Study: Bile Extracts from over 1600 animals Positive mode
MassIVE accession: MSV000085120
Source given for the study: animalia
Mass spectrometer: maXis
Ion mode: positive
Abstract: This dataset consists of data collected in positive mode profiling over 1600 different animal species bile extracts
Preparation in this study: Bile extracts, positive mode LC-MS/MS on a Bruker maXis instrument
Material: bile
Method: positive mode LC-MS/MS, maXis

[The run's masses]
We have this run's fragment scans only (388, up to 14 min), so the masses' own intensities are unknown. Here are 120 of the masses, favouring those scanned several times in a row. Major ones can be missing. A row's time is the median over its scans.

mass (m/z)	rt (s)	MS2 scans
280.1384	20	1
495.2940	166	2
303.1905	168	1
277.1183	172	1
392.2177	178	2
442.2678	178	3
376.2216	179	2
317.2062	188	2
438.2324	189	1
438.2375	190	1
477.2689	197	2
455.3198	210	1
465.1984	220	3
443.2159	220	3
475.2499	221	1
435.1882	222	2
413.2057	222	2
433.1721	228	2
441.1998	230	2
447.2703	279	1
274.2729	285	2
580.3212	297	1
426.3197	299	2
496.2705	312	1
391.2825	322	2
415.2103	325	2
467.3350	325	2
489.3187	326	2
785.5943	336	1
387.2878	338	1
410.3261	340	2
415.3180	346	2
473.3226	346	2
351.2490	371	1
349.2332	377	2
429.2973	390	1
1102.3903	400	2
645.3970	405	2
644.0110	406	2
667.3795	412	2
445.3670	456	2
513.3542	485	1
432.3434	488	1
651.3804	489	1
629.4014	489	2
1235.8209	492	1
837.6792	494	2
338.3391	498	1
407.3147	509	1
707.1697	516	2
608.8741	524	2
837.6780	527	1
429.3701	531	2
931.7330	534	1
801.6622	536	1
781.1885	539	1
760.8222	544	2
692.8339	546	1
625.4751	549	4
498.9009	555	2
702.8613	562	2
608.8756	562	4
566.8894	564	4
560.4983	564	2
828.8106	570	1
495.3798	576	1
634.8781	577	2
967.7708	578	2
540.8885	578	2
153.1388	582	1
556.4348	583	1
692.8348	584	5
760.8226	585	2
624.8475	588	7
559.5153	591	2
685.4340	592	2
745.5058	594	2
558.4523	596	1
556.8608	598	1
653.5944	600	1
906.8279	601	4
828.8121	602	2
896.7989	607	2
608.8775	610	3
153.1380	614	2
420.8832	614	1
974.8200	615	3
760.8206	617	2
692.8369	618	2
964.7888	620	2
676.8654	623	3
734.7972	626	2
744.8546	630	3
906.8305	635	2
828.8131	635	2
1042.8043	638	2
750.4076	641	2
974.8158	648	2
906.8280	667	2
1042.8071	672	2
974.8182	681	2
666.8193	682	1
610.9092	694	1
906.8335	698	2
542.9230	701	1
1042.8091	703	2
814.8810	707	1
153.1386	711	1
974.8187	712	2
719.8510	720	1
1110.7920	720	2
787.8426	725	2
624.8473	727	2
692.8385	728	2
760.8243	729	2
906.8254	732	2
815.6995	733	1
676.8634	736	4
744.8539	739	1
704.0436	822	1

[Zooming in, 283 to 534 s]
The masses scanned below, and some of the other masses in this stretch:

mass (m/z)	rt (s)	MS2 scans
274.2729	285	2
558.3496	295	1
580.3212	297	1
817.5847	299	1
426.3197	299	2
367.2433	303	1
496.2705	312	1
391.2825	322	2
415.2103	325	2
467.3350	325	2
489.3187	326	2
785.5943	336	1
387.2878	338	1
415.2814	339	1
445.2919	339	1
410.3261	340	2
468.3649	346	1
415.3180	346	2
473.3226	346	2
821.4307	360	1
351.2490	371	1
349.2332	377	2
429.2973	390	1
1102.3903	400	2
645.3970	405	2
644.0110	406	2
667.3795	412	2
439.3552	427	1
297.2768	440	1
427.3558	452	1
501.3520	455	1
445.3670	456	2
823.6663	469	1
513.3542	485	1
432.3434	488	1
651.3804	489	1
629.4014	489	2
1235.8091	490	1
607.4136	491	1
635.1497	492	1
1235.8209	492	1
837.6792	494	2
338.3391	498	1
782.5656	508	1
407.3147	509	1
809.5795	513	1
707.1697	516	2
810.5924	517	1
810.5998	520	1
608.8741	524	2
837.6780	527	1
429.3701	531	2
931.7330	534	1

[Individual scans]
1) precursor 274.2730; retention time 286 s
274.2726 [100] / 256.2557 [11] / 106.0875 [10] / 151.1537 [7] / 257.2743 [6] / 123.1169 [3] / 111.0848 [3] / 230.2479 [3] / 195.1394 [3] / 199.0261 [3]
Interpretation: The ion is C16H36NO2+. A better scan would help confirm this.

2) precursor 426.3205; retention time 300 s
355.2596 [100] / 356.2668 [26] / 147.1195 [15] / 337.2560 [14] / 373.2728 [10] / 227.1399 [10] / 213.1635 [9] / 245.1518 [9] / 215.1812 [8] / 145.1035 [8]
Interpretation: The ion is C24H44NO5+. A better scan would help confirm this. Much of the strong signal is not assigned to this ion.

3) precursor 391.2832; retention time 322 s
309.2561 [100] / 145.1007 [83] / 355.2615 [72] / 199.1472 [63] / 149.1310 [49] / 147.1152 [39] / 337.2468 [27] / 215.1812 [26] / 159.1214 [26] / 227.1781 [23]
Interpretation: Formula C24H38O4, ion [M+H]+. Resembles 12-Ketolithocholic acid (CC(CCC(=O)O)C1CCC2C3CCC4CC(O)CCC4(C)C3CC(=O)C12C) but not peak for peak; possibly an isomer. Belongs to Lipids and lipid-like molecules / Steroids and steroid derivatives.
Assigned peaks:
- m/z 355.2615 C24H35O2+ (loss of 2 H2O)
- m/z 309.2561 C23H33+
- m/z 227.1781 C17H23+
- m/z 215.1812 C16H23+
- m/z 199.1472 C15H19+
- m/z 149.1310 C11H17+
- m/z 145.1007 C11H13+

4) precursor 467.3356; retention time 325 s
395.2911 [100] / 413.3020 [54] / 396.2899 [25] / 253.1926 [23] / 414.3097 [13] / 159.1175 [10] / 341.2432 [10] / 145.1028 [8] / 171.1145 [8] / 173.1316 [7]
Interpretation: Likely formula C27H46O6 ([M+H]+, ion C27H47O6+). (p = 0.79). Likely class: Steroids and steroid derivatives.
Assigned peaks:
- m/z 413.3020 C27H41O3+ (loss of 3 H2O)
- m/z 395.2911 C27H39O2+
- m/z 253.1926 C19H25+
- m/z 173.1316 C13H17+
- m/z 159.1175 C12H15+

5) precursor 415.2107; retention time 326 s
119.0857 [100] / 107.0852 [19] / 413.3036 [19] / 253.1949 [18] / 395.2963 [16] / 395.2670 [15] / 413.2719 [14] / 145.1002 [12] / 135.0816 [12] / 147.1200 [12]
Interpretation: Ion formula probably C24H31O6+. (p = 0.52).
Structure candidates for C24H30O6 [M+H]+, most likely first:
- Dimethyldibenzylidene sorbitol, Cc1ccc(C2OC3COC(c4ccc(C)c(C)c4)OC3C(C(O)CO)O2)cc1C, p=0.21
- something else, p=0.79
Assigned peaks:
- m/z 253.1949 C19H25+
- m/z 145.1002 C11H13+
- m/z 135.0816 C9H11O+
- m/z 119.0857 C9H11+
- m/z 107.0852 C8H11+

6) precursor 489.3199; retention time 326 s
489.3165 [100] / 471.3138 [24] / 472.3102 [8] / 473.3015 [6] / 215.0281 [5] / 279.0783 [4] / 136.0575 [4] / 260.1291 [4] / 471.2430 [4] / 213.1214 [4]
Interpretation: Elutes with scan 4, and the two masses fit one molecule, C27H46O6, as [M+H]+ there and [M+Na]+ here. That would make the ion C27H46NaO6+.

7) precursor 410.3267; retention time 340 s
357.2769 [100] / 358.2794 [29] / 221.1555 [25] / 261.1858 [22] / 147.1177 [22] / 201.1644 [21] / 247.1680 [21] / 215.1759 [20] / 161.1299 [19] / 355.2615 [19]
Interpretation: Likely formula C24H40O4 ([M+NH4]+, ion C24H44NO4+). (p = 0.72). Likely class: Steroids and steroid derivatives.
Structure candidates for C24H40O4 [M+NH4]+, most likely first:
- Deoxycholic acid, CC(CCC(=O)O)C1CCC2C3CCC4CC(O)CCC4(C)C3CC(O)C12C, p=0.07
- ChenoDeoxyCholic acid, CC(CCC(=O)O)C1CCC2C3C(O)CC4CC(O)CCC4(C)C3CCC12C, p=0.04
- Hyodeoxycholic acid, CC(CCC(=O)O)C1CCC2C3CC(O)C4CC(O)CCC4(C)C3CCC12C, p=0.03
- something else, p=0.86
Assigned peaks:
- m/z 357.2769 C24H37O2+ (loss of 2 H2O + NH3)
- m/z 221.1555 C14H21O2+
- m/z 201.1644 C15H21+
- m/z 147.1177 C11H15+

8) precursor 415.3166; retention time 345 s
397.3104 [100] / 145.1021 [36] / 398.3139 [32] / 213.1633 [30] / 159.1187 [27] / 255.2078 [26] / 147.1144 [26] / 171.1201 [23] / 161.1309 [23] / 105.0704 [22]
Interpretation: [M+H-2H2O]+ of C27H46O5; probably trihydroxycholestanoic acid, CC(CCCC(C)C1CCC2C3C(O)CC4CC(O)CCC4(C)C3CC(O)C12C)C(=O)O or a near isomer. (p = 0.82). Likely class: Steroids and steroid derivatives.
Structure candidates for C27H46O5 [M+H-2H2O]+, most likely first:
- trihydroxycholestanoic acid, CC(CCCC(C)C1CCC2C3C(O)CC4CC(O)CCC4(C)C3CC(O)C12C)C(=O)O, p=0.21
- CC(CCCC(C)C1CC(O)C2C3C(O)CC4CC(O)CCC4(C)C3CCC12C)C(=O)O, p=0.06
- CCC1C(O)C2C(CC(O)C3(C)C(C(C)CC(C)C(=O)O)CCC23)C2(C)CCC(O)CC12, p=0.04
- something else, p=0.69
Assigned peaks:
- m/z 397.3104 C27H41O2+ (loss of H2O)
- m/z 213.1633 C16H21+
- m/z 161.1309 C12H17+
- m/z 145.1021 C11H13+
- m/z 105.0704 C8H9+

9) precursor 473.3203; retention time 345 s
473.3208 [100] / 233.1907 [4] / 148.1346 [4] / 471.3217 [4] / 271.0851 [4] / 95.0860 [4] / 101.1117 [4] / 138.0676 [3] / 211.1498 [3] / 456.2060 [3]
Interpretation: Ion formula probably C27H46NaO5+. A better scan would help confirm this.

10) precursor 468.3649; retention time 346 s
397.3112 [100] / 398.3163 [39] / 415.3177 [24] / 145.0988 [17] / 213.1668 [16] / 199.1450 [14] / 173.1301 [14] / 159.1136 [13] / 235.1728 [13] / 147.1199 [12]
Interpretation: Elutes with scan 8, and the two masses fit one molecule, C27H46O5, as [M+H-2H2O]+ there and [M+NH4]+ here. The ion is then C27H50NO5+.
Structure candidates for C27H46O5 [M+NH4]+, most likely first:
- CCCC1C(O)C2C(CC(O)C3(C)C(C(C)CCC(=O)O)CCC23)C2(C)CCC(O)CC12, p=0.04
- trihydroxycholestanoic acid, CC(CCCC(C)C1CCC2C3C(O)CC4CC(O)CCC4(C)C3CC(O)C12C)C(=O)O, p=0.03
- 1beta,3alpha,7alpha-trihydroxy-5beta-cholestan-26-oic acid, CC(CCCC(C)C1CCC2C3C(O)CC4CC(O)CC(O)C4(C)C3CCC12C)C(=O)O, p=0.03
- something else, p=0.90
Assigned peaks:
- m/z 415.3177 C27H43O3+ (loss of 2 H2O + NH3)
- m/z 397.3112 C27H41O2+

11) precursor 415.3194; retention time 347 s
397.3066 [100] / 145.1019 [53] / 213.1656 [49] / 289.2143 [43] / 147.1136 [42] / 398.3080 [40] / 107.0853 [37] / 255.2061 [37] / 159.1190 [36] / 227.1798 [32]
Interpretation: The ion is C27H43O3+. (p = 1.00). Likely class: Steroids and steroid derivatives.
Assigned peaks:
- m/z 397.3066 C27H41O2+ (loss of H2O)
- m/z 289.2143 C19H29O2+
- m/z 227.1798 C17H23+
- m/z 213.1656 C16H21+
- m/z 145.1019 C11H13+
- m/z 107.0853 C8H11+

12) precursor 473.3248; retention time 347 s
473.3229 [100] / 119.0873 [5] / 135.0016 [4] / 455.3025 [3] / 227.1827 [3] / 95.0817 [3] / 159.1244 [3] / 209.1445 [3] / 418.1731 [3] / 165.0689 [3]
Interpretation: Ion formula probably C27H46NaO5+. A better scan would help confirm this.

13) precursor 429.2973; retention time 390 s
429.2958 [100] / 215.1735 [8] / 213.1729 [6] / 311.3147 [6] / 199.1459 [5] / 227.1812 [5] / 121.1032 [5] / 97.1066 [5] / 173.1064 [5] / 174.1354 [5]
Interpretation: Ion formula probably C27H41O4+. A better scan would help confirm this.

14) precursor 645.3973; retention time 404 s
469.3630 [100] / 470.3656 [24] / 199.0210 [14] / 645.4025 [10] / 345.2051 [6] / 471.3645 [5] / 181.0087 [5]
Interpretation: Likely formula C35H58O9 ([M+Na]+, ion C35H58NaO9+). (p = 0.96).
Assigned peaks:
- m/z 645.4025 precursor
- m/z 469.3630 C29H50NaO3+
- m/z 199.0210 C6H8NaO6+

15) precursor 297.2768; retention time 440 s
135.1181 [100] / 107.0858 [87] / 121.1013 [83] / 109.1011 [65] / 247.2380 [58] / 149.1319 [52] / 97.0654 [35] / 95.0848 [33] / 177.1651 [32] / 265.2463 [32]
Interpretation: A weak lead: FA 18:1 methyl ester, C19H36O2, [M+H]+. (p = 0.55).
Assigned peaks:
- m/z 149.1319 C11H17+
- m/z 135.1181 C10H15+
- m/z 121.1013 C9H13+
- m/z 109.1011 C8H13+
- m/z 107.0858 C8H11+
- m/z 97.0654 C6H9O+
- m/z 95.0848 C7H11+

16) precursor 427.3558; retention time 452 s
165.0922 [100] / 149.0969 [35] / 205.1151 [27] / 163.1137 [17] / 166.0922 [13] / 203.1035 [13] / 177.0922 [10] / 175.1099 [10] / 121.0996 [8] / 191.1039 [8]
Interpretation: Likely formula C29H46O2 ([M+H]+, ion C29H47O2+). (p = 0.79).
Structure candidates for C29H46O2 [M+H]+, most likely first:
- CC(C)=CCCC(C)=CCCC(C)CCCC1(C)CCc2c(C)c(O)c(C)c(C)c2O1, p=0.13
- Cc1c(C)c2c(c(C)c1O)CCC(C)(CCCC(C)CC=CC(C)C=CCC(C)C)O2, p=0.03
- something else, p=0.84
Assigned peaks:
- m/z 177.0922 C11H13O2+
- m/z 165.0922 C10H13O2+
- m/z 149.0969 C10H13O+
- m/z 121.0996 C9H13+

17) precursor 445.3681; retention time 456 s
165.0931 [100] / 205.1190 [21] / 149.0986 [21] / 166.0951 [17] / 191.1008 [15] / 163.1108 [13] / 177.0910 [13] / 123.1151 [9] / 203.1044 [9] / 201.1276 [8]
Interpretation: Likely formula C29H48O3 ([M+H]+, ion C29H49O3+). Much of the strong signal is not assigned to this ion.

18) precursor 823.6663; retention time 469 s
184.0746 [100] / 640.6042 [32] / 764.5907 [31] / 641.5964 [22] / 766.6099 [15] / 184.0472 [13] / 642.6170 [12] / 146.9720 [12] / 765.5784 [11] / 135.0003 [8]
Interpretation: Likely formula C48H91N2O6P ([M+H]+, ion C48H92N2O6P+). A better scan would help confirm this. (p = 0.90).
Assigned peaks:
- m/z 766.6099 C45H85NO6P+ (loss of C3H7N)
- m/z 764.5907 C45H83NO6P+ (loss of C3H9N)
- m/z 642.6170 C43H80NO2+
- m/z 640.6042 C43H78NO2+

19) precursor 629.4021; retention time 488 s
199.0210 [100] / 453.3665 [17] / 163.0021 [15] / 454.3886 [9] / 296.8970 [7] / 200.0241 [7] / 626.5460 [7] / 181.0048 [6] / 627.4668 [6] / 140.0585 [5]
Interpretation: Likely formula C35H58O8 ([M+Na]+, ion C35H58NaO8+). (p = 0.89).
Structure candidates for C35H58O8 [M+Na]+, most likely first:
- Cc1c(C)c2c(c(C)c1OC1OC(C(=O)O)C(O)C(O)C1O)CCC(C)(CCCC(C)CCCC(C)CCCC(C)C)O2 (in silico), p=0.14
- something else, p=0.86
Assigned peaks:
- m/z 453.3665 C29H50NaO2+
- m/z 199.0210 C6H8NaO6+

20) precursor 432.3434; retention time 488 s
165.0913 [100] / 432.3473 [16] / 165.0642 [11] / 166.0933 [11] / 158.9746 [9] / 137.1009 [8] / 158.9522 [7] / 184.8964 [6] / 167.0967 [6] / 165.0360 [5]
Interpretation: Ion formula probably C27H46NO3+. A better scan would help confirm this. (p = 0.80).
Assigned peaks:
- m/z 432.3473 precursor
- m/z 165.0913 C10H13O2+

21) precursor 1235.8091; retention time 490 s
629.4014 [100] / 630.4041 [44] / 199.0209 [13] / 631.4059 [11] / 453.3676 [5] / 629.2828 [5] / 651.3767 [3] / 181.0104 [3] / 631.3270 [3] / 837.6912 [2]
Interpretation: Comes out with scan 19, and the two masses fit one molecule, C35H58O8, as [M+Na]+ there and [2M+Na]+ here. So this ion is probably C70H116NaO16+.

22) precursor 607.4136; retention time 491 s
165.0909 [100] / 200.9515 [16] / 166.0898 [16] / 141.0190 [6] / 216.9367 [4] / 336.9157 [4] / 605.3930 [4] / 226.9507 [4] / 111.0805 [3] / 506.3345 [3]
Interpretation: Likely formula C35H58O8 ([M+H]+, ion C35H59O8+). A better scan would help confirm this. (p = 0.75).
Structure candidates for C35H58O8 [M+H]+, most likely first:
- Cc1c(C)c2c(c(C)c1OC1OC(C(=O)O)C(O)C(O)C1O)CCC(C)(CCCC(C)CCCC(C)CCCC(C)C)O2 (in silico), p=0.14
- something else, p=0.86
Assigned peaks:
- m/z 165.0909 C10H13O2+
- m/z 141.0190 C6H5O4+

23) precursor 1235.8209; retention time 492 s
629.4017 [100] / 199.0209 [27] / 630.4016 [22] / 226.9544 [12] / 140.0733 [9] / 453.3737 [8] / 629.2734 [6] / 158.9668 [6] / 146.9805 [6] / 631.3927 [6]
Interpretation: Appears at about the same time as scan 19, and the two masses fit one molecule, C35H58O8, as [M+Na]+ there and [2M+Na]+ here. So this ion is probably C70H116NaO16+.

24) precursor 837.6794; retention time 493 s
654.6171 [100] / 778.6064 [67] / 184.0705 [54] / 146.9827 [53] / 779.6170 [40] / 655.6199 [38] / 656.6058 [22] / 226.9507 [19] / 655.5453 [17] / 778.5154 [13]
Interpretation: Likely the lipid SM 42:1;O2 (C47H95N2O6P, [M+Na]+). (p = 0.74).
Assigned peaks:
- m/z 778.6064 C44H86NNaO6P+ (loss of C3H9N)

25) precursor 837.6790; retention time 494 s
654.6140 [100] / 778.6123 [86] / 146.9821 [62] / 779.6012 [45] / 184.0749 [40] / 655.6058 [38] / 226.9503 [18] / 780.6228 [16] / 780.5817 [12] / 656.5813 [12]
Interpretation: Likely formula C47H95N2O6P ([M+Na]+, ion C47H95N2NaO6P+). (p = 0.78).
Assigned peaks:
- m/z 780.6228 C44H88NNaO6P+ (loss of C3H7N)
- m/z 779.6012 C43H85N2NaO6P+ (loss of C4H10)
- m/z 778.6123 C44H86NNaO6P+ (loss of C3H9N)
- m/z 146.9821 C2H5NaO4P+

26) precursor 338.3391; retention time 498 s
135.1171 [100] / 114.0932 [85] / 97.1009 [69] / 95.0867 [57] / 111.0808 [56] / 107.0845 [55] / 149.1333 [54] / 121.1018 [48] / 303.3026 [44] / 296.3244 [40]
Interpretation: Mass differences fit H2O + NH3 to 303.3026. Fragments with one fitting formula: 135.1171 C10H15+, 121.1018 C9H13+, 97.1009 C7H13+, 95.0867 C7H11+.

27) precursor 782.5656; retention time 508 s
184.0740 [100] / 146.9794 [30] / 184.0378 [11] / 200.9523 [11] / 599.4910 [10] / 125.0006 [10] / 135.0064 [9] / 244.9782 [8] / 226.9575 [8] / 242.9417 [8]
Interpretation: Ion formula probably C44H81NO8P+. (p = 0.67).
Assigned peaks:
- m/z 125.0006 C2H6O4P+

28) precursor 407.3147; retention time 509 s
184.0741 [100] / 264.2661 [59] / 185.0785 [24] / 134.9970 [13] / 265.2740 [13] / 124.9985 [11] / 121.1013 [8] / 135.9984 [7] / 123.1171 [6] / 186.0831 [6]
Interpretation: Fragments with one fitting formula: 123.1171 C9H15+, 121.1013 C9H13+.

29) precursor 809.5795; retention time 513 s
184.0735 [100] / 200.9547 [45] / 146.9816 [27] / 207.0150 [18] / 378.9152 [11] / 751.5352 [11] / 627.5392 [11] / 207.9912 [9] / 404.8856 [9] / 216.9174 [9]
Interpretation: Likely formula C45H78NO8P ([M+NH4]+, ion C45H82N2O8P+). (p = 0.76). Likely class: Glycerophospholipids.
Assigned peaks:
- m/z 751.5352 C42H76N2O7P+ (loss of C3H6O)
- m/z 184.0735 C5H15NO4P+

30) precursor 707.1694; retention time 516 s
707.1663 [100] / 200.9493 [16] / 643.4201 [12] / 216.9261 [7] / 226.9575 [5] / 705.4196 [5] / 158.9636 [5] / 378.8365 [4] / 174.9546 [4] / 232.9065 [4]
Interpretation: Reads as siloxane background ion. A better scan would help confirm this. (p = 0.93)

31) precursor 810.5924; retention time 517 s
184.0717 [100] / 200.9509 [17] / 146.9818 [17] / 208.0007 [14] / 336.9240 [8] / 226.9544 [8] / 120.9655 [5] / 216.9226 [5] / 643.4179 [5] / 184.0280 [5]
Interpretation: A weak lead: PC 38:4, C46H84NO8P, [M+H]+. (p = 0.66).
Assigned peaks:
- m/z 208.0007 C5H7NO6P+
- m/z 184.0717 C5H15NO4P+

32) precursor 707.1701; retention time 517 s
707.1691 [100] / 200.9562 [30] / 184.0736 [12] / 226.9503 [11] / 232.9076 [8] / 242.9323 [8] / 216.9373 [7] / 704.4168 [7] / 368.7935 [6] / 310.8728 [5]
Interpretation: Reads as siloxane background ion. A better scan would help confirm this. (p = 0.93)

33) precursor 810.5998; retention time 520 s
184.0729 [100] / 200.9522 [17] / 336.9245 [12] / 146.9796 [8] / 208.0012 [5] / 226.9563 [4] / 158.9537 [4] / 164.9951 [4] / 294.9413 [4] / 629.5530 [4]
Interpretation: Likely the lipid PC 38:4 (C46H84NO8P, [M+H]+). (p = 0.90).
Assigned peaks:
- m/z 184.0729 C5H15NO4P+

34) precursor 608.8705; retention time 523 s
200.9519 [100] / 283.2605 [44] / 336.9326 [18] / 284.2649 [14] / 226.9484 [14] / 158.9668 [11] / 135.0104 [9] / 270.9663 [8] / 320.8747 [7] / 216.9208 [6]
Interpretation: Reads as inorganic or metal-containing ion. (p = 0.80)

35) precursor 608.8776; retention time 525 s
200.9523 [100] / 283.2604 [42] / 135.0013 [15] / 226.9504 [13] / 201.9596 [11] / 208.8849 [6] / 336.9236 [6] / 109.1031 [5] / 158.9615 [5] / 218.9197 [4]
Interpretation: Reads as inorganic or metal-containing ion. (p = 0.80)

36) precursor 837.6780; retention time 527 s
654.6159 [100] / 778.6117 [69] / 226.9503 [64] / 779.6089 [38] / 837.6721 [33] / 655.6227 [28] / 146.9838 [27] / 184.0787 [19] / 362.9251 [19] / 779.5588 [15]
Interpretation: Likely the lipid SM 42:1;O2 (C47H95N2O6P, [M+Na]+). (p = 0.76).
Assigned peaks:
- m/z 837.6721 precursor
- m/z 779.6089 C43H85N2NaO6P+ (loss of C4H10)
- m/z 778.6117 C44H86NNaO6P+ (loss of C3H9N)
- m/z 146.9838 C4H4O4P+

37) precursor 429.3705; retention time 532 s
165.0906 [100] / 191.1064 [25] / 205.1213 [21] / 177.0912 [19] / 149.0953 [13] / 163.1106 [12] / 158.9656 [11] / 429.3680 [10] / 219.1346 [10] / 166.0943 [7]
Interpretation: The ion is C29H49O2+. (p = 0.99). Likely class: Prenol lipids.
Structure candidates, most likely first:
- Cc1c(C)c2c(c(C)c1O)C=CC(C)(CCCC(C)CCCC(C)CCCC(C)C)O2 as [M+H]+, p=0.12
- Tocopherylquinone, CC1=C(C)C(=O)C(CCC(C)(O)CCCC(C)CCCC(C)CCCC(C)C)=C(C)C1=O as [M+H-H2O]+, p=0.09
- Cc1c(C)c2c(c(C)c1O)CCC(C)(CCCC(C)CCCC(C)CCCC(C)(C)O)O2 as [M+H-H2O]+, p=0.04
- 13-hydroxy-alpha-tocopherol, Cc1c(C)c2c(c(C)c1O)CCC(C)(CCCC(C)CCCC(C)CCCC(C)CO)O2 as [M+H-H2O]+, p=0.03
- something else, p=0.72
Assigned peaks:
- m/z 429.3680 precursor
- m/z 205.1213 C13H17O2+
- m/z 191.1064 C12H15O2+
- m/z 177.0912 C11H13O2+
- m/z 165.0906 C10H13O2+
- m/z 163.1106 C11H15O+
- m/z 149.0953 C10H13O+

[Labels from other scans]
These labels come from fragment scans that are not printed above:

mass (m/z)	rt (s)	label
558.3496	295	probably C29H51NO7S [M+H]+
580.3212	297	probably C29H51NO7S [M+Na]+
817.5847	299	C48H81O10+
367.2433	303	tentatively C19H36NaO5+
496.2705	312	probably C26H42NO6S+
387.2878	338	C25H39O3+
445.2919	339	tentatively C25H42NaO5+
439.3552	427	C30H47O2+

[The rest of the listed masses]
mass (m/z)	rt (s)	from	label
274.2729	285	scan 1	probably C16H36NO2+
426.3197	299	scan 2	probably C24H44NO5+ (the spectrum may be mixed)
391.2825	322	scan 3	tentatively 12-Ketolithocholic acid or an isomer, C24H38O4 [M+H]+
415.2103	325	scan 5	tentatively C24H31O6+
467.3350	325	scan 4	probably C27H46O6 [M+H]+
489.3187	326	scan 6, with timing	probably [M+Na]+ of the molecule that gives 467.3350 (C27H46O6)
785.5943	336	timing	probably [2M+H]+ of the molecule that gives 410.3261 (C24H40O4)
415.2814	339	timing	probably [M+Na]+ of the molecule that gives 410.3261 (C24H40O4)
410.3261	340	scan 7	probably C24H40O4 [M+NH4]+
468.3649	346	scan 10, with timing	probably [M+NH4]+ of the molecule that gives 415.3180 (likely trihydroxycholestanoic acid or an isomer)
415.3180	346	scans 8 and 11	likely trihydroxycholestanoic acid or an isomer, C27H46O5 [M+H-2H2O]+
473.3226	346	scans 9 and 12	tentatively C27H46NaO5+
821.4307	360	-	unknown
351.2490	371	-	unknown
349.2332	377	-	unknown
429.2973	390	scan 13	tentatively C27H41O4+
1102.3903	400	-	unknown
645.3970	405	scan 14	probably C35H58O9 [M+Na]+
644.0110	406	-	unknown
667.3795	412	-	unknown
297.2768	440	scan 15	tentatively FA 18:1 methyl ester, C19H36O2 [M+H]+
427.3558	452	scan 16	probably C29H46O2 [M+H]+
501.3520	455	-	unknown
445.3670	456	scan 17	probably C29H48O3 [M+H]+ (the spectrum may be mixed)
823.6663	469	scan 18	probably C48H91N2O6P [M+H]+
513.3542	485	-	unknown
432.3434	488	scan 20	tentatively C27H46NO3+
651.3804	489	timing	probably [M+2Na-H]+ of the molecule that gives 607.4136 (C35H58O8)
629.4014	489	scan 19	probably C35H58O8 [M+Na]+
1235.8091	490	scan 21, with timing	probably [2M+Na]+ of the molecule that gives 607.4136 (C35H58O8)
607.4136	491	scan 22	probably C35H58O8 [M+H]+
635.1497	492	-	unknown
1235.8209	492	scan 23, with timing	probably [2M+Na]+ of the molecule that gives 629.4014 (C35H58O8)
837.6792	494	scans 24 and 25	likely SM 42:1;O2, C47H95N2O6P [M+Na]+
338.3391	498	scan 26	unknown
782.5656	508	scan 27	tentatively C44H81NO8P+
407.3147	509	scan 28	unknown
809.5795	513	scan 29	probably C45H78NO8P [M+NH4]+
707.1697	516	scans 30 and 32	probably a siloxane background ion
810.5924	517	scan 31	tentatively PC 38:4, C46H84NO8P [M+H]+
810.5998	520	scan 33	likely PC 38:4, C46H84NO8P [M+H]+
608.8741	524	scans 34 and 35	probably an inorganic or metal-containing ion
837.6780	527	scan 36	likely SM 42:1;O2, C47H95N2O6P [M+Na]+
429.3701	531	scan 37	C29H49O2+
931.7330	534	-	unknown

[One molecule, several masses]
- At 325 s, 2 masses probably come from one molecule, C27H46O6: 467.3350 [M+H]+ and 489.3187 [M+Na]+.
- At 340 s, 3 masses probably come from one molecule, C24H40O4: 410.3261 [M+NH4]+, 415.2814 [M+Na]+ and 785.5943 [2M+H]+.
- At 346 s, 2 masses probably come from one molecule, likely trihydroxycholestanoic acid or an isomer (C27H46O5): 415.3180 [M+H-2H2O]+ and 468.3649 [M+NH4]+.
- At 489 s, 2 masses probably come from one molecule, C35H58O8: 629.4014 [M+Na]+ and 1235.8209 [2M+Na]+.
- At 491 s, 3 masses probably come from one molecule, C35H58O8: 607.4136 [M+H]+, 651.3804 [M+2Na-H]+ and 1235.8091 [2M+Na]+.